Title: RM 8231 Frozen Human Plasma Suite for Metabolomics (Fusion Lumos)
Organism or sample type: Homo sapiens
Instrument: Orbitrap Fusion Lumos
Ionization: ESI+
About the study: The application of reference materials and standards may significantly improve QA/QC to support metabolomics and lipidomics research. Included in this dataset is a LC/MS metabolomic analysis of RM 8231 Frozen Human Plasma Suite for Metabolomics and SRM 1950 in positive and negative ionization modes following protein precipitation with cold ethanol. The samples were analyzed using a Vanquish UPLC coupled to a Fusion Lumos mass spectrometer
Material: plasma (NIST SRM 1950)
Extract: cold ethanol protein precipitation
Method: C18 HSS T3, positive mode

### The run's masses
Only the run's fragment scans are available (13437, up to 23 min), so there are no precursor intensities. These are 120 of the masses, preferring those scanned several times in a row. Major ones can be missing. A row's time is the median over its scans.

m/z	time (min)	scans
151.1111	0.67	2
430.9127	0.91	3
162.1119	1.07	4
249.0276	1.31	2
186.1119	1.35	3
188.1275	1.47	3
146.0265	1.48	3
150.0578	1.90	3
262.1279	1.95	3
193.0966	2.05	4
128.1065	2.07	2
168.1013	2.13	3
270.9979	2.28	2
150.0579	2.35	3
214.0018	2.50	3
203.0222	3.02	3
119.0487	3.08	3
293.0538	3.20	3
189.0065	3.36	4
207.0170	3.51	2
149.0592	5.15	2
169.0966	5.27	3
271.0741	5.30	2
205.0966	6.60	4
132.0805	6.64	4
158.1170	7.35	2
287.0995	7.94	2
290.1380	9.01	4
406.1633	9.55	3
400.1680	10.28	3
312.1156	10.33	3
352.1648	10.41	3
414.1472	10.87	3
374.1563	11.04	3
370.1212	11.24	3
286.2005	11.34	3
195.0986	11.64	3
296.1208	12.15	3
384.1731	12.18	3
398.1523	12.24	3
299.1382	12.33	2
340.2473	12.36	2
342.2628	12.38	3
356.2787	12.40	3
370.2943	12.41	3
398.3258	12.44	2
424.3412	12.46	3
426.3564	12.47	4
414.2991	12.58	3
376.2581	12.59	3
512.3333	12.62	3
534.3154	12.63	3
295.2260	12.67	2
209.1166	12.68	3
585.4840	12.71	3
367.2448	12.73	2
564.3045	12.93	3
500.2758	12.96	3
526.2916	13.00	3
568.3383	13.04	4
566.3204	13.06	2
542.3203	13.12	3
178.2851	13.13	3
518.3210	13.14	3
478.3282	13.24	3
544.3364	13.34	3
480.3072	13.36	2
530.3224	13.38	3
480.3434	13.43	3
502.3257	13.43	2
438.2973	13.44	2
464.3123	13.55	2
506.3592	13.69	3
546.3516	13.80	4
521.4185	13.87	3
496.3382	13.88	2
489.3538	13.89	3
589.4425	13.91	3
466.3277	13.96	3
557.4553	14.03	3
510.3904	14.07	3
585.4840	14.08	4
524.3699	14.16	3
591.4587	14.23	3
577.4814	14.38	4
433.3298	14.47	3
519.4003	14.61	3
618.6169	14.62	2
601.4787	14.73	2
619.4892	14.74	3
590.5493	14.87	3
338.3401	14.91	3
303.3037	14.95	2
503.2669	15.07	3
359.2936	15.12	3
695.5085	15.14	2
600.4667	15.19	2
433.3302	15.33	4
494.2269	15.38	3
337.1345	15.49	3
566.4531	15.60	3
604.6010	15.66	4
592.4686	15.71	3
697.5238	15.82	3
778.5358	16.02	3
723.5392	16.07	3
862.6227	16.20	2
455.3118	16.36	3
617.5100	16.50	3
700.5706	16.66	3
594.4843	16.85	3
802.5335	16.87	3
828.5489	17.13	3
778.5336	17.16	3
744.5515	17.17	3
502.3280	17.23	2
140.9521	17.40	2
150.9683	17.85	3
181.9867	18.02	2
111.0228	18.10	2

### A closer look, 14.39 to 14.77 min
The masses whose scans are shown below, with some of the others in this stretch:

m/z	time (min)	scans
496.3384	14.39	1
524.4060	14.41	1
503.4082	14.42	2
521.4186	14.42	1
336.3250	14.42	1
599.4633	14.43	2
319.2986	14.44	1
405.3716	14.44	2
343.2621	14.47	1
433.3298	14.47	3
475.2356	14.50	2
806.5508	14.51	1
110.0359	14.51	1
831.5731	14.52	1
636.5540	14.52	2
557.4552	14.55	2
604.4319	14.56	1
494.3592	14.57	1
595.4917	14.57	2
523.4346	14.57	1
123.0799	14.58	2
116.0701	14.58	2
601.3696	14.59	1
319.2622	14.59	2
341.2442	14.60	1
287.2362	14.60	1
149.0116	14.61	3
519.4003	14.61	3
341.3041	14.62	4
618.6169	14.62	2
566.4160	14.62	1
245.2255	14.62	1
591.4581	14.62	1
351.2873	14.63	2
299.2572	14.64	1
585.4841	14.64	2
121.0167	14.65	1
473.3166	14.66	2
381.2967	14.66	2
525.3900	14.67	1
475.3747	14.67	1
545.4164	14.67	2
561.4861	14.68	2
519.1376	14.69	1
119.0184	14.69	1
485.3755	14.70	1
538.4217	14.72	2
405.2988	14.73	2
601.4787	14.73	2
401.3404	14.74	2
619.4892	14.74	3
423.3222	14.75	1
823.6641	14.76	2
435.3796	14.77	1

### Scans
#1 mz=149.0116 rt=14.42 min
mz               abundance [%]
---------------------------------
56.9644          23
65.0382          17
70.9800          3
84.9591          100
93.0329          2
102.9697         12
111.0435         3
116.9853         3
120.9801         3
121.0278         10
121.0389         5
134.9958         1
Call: Reads as calcium adduct ion (CaC3H9O4+). A better scan would help confirm this. Estimated probability 0.94.

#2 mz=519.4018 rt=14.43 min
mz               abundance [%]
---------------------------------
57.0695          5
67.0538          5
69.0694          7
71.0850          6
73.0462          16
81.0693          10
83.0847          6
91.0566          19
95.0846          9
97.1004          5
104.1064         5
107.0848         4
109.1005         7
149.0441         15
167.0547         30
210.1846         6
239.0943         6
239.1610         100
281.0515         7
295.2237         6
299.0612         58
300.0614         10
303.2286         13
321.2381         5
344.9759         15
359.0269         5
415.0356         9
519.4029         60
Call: Reads as siloxane background ion. Estimated probability 0.95.

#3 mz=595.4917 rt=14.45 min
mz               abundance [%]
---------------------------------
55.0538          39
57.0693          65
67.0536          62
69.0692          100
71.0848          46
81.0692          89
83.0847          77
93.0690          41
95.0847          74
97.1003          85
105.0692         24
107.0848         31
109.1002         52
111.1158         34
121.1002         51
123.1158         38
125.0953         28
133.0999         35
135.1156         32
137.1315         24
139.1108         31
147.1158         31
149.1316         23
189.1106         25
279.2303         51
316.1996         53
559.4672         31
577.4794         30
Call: Tentative composition C36H67O6+. This ion alone may not settle the call. Estimated probability 0.75.
Peak formulas, by exact mass: 55.0538 C4H7+; 57.0693 C4H9+; 67.0536 C5H7+; 69.0692 C5H9+; 71.0848 C5H11+; 81.0692 C6H9+; 83.0847 C6H11+; 93.0690 C7H9+; 95.0847 C7H11+; 97.1003 C7H13+; 105.0692 C8H9+; 107.0848 C8H11+; 109.1002 C8H13+; 111.1158 C8H15+; 121.1002 C9H13+; 123.1158 C9H15+; 125.0953 C8H13O+; 133.0999 C10H13+; 135.1156 C10H15+; 137.1315 C10H17+; 139.1108 C9H15O+; 147.1158 C11H15+; 149.1316 C11H17+; 189.1106 C9H17O4+; 279.2303 C18H31O2+; 559.4672 C36H63O4+; 577.4794 C36H65O5+

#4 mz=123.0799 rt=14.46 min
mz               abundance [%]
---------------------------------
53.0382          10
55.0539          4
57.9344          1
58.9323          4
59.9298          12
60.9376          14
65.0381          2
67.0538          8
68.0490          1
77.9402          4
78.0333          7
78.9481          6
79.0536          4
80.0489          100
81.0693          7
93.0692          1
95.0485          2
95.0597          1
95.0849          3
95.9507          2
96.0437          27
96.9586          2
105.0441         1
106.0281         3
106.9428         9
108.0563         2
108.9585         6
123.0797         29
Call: Tentative composition C8H11O+. A better scan would help confirm this. Much of the strong signal is not assigned to this ion.

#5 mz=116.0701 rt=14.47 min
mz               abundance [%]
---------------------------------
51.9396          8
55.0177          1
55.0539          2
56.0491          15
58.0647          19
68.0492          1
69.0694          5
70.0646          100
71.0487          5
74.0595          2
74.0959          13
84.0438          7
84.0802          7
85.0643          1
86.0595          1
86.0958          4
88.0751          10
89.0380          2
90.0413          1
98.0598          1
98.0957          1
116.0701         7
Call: [M+H]+ of C5H9NO2; best candidate, uncertain: Proline, O=C(O)C1CCCN1. Estimated probability 0.68. Class: Carboxylic acids and derivatives.
Peak formulas, by exact mass: 56.0491 C3H6N+; 58.0647 C3H8N+; 70.0646 C4H8N+; 71.0487 C4H7O+; 84.0438 C4H6NO+; 88.0751 C4H10NO+; 116.0701 C5H10NO2+ (precursor)
Candidates for C5H9NO2 [M+H]+, with the chance of each: Proline, O=C(O)C1CCCN1 (0.68); not listed (0.32)

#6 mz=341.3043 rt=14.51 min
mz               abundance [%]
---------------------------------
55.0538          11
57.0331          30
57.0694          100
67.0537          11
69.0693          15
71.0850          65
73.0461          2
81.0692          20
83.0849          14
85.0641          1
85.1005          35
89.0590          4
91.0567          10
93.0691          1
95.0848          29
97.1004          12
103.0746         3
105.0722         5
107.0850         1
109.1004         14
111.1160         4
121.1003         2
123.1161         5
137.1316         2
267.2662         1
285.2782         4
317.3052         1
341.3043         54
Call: Probably MG 18:0, C21H42O4, as [M+H-H2O]+. Estimated probability 0.81.
Peak formulas, by exact mass: 55.0538 C4H7+; 57.0331 C3H5O+; 57.0694 C4H9+; 67.0537 C5H7+; 69.0693 C5H9+; 71.0850 C5H11+; 81.0692 C6H9+; 83.0849 C6H11+; 85.1005 C6H13+; 95.0848 C7H11+; 97.1004 C7H13+; 109.1004 C8H13+; 123.1161 C9H15+; 341.3043 C21H41O3+ (precursor)

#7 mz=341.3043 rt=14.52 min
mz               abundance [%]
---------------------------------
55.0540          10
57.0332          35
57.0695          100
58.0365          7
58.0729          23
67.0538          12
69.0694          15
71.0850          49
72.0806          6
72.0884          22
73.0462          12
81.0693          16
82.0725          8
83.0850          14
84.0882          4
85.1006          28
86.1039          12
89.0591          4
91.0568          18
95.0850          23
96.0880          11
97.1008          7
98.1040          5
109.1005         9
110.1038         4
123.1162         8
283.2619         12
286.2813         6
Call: Probably MG 18:0, C21H42O4, as [M+H-H2O]+. Estimated probability 0.77.
Peak formulas, by exact mass: 55.0540 C4H7+; 57.0332 C3H5O+; 57.0695 C4H9+; 67.0538 C5H7+; 69.0694 C5H9+; 71.0850 C5H11+; 81.0693 C6H9+; 83.0850 C6H11+; 85.1006 C6H13+; 95.0850 C7H11+; 97.1008 C7H13+; 109.1005 C8H13+; 123.1162 C9H15+; 283.2619 C18H35O2+

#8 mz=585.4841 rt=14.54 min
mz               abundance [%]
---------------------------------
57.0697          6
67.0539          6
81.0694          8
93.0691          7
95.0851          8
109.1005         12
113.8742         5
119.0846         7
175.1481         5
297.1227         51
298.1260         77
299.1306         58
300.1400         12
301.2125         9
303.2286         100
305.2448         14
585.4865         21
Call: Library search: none. No formula scored well. Fragments with one fitting formula: 119.0846 C9H11+, 109.1005 C8H13+, 95.0851 C7H11+, 93.0691 C7H9+, 81.0694 C6H9+, 67.0539 C5H7+, 57.0697 C4H9+.

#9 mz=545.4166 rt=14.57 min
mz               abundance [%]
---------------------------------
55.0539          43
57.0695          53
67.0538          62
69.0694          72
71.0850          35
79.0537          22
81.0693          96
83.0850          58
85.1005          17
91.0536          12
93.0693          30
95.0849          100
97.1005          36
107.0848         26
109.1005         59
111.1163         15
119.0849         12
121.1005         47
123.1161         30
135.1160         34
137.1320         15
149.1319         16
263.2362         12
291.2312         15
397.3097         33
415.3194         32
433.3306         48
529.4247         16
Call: Likely formula C32H58O5 ([M+Na]+, ion C32H58NaO5+). A better scan would help confirm this. Estimated probability 0.81.
Peak formulas, by exact mass: 55.0539 C4H7+; 57.0695 C4H9+; 67.0538 C5H7+; 69.0694 C5H9+; 71.0850 C5H11+; 79.0537 C6H7+; 81.0693 C6H9+; 83.0850 C6H11+; 85.1005 C6H13+; 91.0536 C7H7+; 93.0693 C7H9+; 95.0849 C7H11+; 97.1005 C7H13+; 107.0848 C8H11+; 109.1005 C8H13+; 111.1163 C8H15+; 119.0849 C9H11+; 121.1005 C9H13+; 123.1161 C9H15+; 135.1160 C10H15+; 137.1320 C10H17+; 149.1319 C11H17+; 263.2362 C18H31O+

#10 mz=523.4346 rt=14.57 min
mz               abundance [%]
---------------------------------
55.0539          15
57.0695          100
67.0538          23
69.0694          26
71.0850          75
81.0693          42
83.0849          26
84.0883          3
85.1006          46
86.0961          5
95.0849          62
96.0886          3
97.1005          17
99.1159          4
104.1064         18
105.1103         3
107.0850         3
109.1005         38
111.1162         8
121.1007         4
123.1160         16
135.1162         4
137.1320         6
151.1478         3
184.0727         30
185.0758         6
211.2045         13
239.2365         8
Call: Tentative composition C32H59O5+. This ion alone may not settle the call. Estimated probability 0.79.
Peak formulas, by exact mass: 55.0539 C4H7+; 57.0695 C4H9+; 67.0538 C5H7+; 69.0694 C5H9+; 71.0850 C5H11+; 81.0693 C6H9+; 83.0849 C6H11+; 85.1006 C6H13+; 95.0849 C7H11+; 97.1005 C7H13+; 99.1159 C7H15+; 109.1005 C8H13+; 111.1162 C8H15+; 121.1007 C9H13+; 123.1160 C9H15+; 137.1320 C10H17+; 211.2045 C14H27O+; 239.2365 C16H31O+

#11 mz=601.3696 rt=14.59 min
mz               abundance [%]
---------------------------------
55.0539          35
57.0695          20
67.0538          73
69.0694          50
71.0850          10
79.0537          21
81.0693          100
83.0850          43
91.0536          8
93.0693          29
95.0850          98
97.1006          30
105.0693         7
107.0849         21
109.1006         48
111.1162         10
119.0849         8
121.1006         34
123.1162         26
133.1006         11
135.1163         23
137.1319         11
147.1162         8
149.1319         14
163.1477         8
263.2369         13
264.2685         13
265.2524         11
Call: Tentative composition C33H54NaO8+. This spectrum alone may not be enough to confirm it. Estimated probability 0.72.
Peak formulas, by exact mass: 55.0539 C4H7+; 57.0695 C4H9+; 67.0538 C5H7+; 69.0694 C5H9+; 71.0850 C5H11+; 79.0537 C6H7+; 81.0693 C6H9+; 83.0850 C6H11+; 91.0536 C7H7+; 93.0693 C7H9+; 95.0850 C7H11+; 97.1006 C7H13+; 105.0693 C8H9+; 107.0849 C8H11+; 109.1006 C8H13+; 111.1162 C8H15+; 119.0849 C9H11+; 121.1006 C9H13+; 123.1162 C9H15+; 133.1006 C10H13+; 135.1163 C10H15+; 137.1319 C10H17+; 147.1162 C11H15+; 149.1319 C11H17+; 163.1477 C12H19+

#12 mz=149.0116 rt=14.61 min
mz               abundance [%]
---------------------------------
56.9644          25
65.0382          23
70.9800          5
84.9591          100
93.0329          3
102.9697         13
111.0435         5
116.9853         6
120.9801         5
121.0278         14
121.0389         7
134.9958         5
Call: Reads as calcium adduct ion (CaC3H9O4+). A better scan would help confirm this. Estimated probability 0.94.

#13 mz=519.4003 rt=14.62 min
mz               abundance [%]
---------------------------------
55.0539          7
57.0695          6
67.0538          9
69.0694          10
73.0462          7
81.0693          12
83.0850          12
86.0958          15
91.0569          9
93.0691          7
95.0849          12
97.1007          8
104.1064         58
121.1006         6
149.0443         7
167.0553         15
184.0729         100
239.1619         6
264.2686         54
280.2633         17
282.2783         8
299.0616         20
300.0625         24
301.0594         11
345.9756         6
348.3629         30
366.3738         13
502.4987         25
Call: Reads as siloxane background ion. A better scan would help confirm this. Estimated probability 0.93.

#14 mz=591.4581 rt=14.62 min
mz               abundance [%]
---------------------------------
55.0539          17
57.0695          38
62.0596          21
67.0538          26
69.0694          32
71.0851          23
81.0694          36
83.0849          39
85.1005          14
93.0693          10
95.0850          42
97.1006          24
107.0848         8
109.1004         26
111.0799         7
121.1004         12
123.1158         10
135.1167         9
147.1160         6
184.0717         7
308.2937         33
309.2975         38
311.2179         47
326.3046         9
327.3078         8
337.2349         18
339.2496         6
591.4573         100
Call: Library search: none. No formula scored well. Fragments with one fitting formula: 147.1160 C11H15+, 123.1158 C9H15+, 121.1004 C9H13+, 111.0799 C7H11O+, 109.1004 C8H13+, 107.0848 C8H11+, 97.1006 C7H13+, 95.0850 C7H11+, 93.0693 C7H9+, 85.1005 C6H13+, 83.0849 C6H11+, 81.0694 C6H9+, 71.0851 C5H11+, 69.0694 C5H9+, 67.0538 C5H7+, 62.0596 C2H8NO+, 57.0695 C4H9+, 55.0539 C4H7+.

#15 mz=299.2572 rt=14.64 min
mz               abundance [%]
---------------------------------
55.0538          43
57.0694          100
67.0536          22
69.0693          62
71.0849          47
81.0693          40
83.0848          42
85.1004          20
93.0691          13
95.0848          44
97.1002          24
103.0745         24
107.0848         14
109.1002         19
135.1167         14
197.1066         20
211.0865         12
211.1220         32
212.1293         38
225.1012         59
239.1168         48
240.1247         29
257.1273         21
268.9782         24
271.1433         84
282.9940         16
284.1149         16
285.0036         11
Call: Tentative composition C18H35O3+. A better scan would help confirm this. Estimated probability 0.89.
Peak formulas, by exact mass: 55.0538 C4H7+; 57.0694 C4H9+; 67.0536 C5H7+; 69.0693 C5H9+; 71.0849 C5H11+; 81.0693 C6H9+; 83.0848 C6H11+; 85.1004 C6H13+; 93.0691 C7H9+; 95.0848 C7H11+; 97.1002 C7H13+; 103.0745 C5H11O2+; 107.0848 C8H11+; 109.1002 C8H13+; 135.1167 C10H15+
Candidates for C18H34O3 [M+H]+, with the chance of each: FA 18:1+1O, CCCCCCCCC1OC1CCCCCCCC(=O)O (0.10); not listed (0.90)

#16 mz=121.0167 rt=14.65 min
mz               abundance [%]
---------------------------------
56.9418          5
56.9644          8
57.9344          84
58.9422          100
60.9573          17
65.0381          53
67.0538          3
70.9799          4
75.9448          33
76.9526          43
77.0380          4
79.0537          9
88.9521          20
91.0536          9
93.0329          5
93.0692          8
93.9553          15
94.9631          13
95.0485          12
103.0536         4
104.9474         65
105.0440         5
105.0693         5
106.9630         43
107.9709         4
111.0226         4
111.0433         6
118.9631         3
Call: Reads as inorganic or metal-containing ion. Estimated probability 0.80.

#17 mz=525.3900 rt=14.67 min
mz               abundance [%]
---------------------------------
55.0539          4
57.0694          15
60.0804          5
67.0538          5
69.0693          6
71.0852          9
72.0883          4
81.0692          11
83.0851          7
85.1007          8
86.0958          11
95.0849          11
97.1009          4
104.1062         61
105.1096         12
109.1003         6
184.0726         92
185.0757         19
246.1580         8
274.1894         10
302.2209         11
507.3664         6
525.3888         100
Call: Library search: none. No formula scored well. Fragments with one fitting formula: 109.1003 C8H13+, 104.1062 C5H14NO+, 95.0849 C7H11+, 86.0958 C5H12N+, 85.1007 C6H13+, 83.0851 C6H11+, 81.0692 C6H9+, 71.0852 C5H11+, 69.0693 C5H9+, 67.0538 C5H7+, 60.0804 C3H10N+, 57.0694 C4H9+.

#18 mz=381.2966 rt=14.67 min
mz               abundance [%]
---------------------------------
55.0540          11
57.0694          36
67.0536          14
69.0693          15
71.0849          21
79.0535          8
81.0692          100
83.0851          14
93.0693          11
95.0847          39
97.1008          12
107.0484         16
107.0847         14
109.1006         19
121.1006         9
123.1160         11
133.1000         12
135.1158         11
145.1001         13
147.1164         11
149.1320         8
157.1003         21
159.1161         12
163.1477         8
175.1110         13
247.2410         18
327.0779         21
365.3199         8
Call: Probably MG 18:0, C21H42O4, as [M+Na]+. This ion alone may not settle the call. Estimated probability 0.80.
Peak formulas, by exact mass: 55.0540 C4H7+; 57.0694 C4H9+; 67.0536 C5H7+; 69.0693 C5H9+; 71.0849 C5H11+; 79.0535 C6H7+; 81.0692 C6H9+; 83.0851 C6H11+; 93.0693 C7H9+; 95.0847 C7H11+; 97.1008 C7H13+; 107.0484 C7H7O+; 107.0847 C8H11+; 109.1006 C8H13+; 121.1006 C9H13+; 123.1160 C9H15+; 133.1000 C10H13+; 135.1158 C10H15+; 145.1001 C11H13+; 147.1164 C11H15+; 149.1320 C11H17+; 159.1161 C12H15+; 163.1477 C12H19+; 247.2410 C18H31+

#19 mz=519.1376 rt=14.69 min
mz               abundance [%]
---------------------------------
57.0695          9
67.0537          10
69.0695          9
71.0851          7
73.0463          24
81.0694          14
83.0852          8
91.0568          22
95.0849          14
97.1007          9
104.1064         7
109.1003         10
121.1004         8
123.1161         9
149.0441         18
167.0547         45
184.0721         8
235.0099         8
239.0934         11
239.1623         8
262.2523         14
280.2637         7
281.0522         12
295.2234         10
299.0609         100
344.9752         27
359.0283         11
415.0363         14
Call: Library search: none. No formula scored well. Fragments with one fitting formula: 123.1161 C9H15+, 121.1004 C9H13+, 109.1003 C8H13+, 104.1064 C5H14NO+, 97.1007 C7H13+, 95.0849 C7H11+, 83.0852 C6H11+, 81.0694 C6H9+, 71.0851 C5H11+, 69.0695 C5H9+, 67.0537 C5H7+, 57.0695 C4H9+.

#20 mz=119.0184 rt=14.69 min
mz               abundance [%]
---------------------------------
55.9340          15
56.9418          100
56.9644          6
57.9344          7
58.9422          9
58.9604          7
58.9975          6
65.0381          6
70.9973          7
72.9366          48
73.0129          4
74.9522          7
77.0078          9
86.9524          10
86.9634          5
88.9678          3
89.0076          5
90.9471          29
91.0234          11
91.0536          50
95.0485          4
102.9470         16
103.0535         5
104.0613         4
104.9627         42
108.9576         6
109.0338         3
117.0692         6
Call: Reads as inorganic or metal-containing ion. A better scan would help confirm this. Estimated probability 0.78.

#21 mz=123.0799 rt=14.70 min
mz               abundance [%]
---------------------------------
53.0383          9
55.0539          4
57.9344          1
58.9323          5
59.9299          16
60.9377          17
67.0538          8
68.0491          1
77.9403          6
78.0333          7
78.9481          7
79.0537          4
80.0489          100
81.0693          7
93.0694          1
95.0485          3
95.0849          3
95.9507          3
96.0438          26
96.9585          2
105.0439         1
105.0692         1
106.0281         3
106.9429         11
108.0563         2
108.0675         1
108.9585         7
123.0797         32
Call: Tentative composition C8H11O+. A better scan would help confirm this.

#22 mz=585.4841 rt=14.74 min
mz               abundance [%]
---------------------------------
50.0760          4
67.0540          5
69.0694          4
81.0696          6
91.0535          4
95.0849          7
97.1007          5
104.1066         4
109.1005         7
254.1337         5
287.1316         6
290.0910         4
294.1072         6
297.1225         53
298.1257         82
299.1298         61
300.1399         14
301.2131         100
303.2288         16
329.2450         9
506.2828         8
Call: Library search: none. No formula scored well. Fragments with one fitting formula: 109.1005 C8H13+, 95.0849 C7H11+, 81.0696 C6H9+.

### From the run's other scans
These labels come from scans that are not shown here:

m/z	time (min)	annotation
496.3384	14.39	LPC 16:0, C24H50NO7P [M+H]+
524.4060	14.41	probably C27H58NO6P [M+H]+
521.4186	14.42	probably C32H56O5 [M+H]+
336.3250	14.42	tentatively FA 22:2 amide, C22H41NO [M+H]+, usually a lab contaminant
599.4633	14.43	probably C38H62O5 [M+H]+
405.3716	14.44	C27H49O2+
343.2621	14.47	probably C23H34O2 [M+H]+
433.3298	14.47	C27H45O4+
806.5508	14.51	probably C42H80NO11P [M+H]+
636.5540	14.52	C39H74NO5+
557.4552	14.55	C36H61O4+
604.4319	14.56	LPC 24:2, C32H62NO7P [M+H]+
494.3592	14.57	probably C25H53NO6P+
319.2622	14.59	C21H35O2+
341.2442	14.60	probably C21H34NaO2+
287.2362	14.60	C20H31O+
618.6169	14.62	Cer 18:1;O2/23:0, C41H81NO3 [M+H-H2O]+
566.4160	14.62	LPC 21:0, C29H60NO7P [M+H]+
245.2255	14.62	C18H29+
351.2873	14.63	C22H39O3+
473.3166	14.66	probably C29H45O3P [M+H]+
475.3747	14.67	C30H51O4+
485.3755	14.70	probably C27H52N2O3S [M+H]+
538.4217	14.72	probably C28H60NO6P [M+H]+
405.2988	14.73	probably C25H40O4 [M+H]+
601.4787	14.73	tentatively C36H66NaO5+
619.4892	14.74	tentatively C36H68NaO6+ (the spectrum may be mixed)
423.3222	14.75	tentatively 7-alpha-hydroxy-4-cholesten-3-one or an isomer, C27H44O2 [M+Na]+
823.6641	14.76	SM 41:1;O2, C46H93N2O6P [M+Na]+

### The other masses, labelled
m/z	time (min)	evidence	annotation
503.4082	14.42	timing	probably [M+H-H2O]+ of the molecule that gives 521.4186 (C32H56O5)
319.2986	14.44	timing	probably [M+H-NH3]+ of the molecule that gives 336.3250 (tentatively FA 22:2 amide), usually a lab contaminant
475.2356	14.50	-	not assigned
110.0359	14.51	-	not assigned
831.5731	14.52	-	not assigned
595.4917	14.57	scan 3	tentatively C36H67O6+
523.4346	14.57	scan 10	tentatively C32H59O5+
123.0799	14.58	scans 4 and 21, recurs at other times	tentatively C8H11O+ (the spectrum may be mixed) (perhaps background, or a peak's tail)
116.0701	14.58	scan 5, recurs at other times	tentatively Proline, C5H9NO2 [M+H]+ (perhaps background, or a peak's tail)
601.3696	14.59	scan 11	tentatively C33H54NaO8+
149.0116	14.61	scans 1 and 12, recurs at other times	probably a calcium adduct ion (perhaps background, or a peak's tail)
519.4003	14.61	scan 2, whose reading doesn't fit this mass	not assigned
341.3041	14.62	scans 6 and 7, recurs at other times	likely MG 18:0, C21H42O4 [M+H-H2O]+ (perhaps background, or a peak's tail)
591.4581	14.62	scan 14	not assigned
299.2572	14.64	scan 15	tentatively C18H35O3+
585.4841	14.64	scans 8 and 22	not assigned
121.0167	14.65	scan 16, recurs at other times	probably an inorganic or metal-containing ion (perhaps background, or a peak's tail)
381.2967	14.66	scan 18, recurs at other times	likely MG 18:0, C21H42O4 [M+Na]+ (perhaps background, or a peak's tail)
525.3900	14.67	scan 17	not assigned
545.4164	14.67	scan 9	probably C32H58O5 [M+Na]+
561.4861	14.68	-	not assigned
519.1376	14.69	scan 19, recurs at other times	not assigned (perhaps background, or a peak's tail)
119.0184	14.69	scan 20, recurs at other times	probably an inorganic or metal-containing ion (perhaps background, or a peak's tail)
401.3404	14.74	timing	probably [M+H]+ of the molecule that gives 423.3222 (tentatively 7-alpha-hydroxy-4-cholesten-3-one or an isomer)
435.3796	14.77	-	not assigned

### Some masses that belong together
- At 14.42 min, 2 masses probably come from one molecule, C32H56O5: 521.4186 [M+H]+ and 503.4082 [M+H-H2O]+.
- At 14.42 min, 2 masses probably come from one molecule, tentatively FA 22:2 amide (C22H41NO), usually a lab contaminant: 336.3250 [M+H]+ and 319.2986 [M+H-NH3]+.
- At 14.75 min, 2 masses probably come from one molecule, tentatively 7-alpha-hydroxy-4-cholesten-3-one or an isomer (C27H44O2): 423.3222 [M+Na]+ and 401.3404 [M+H]+.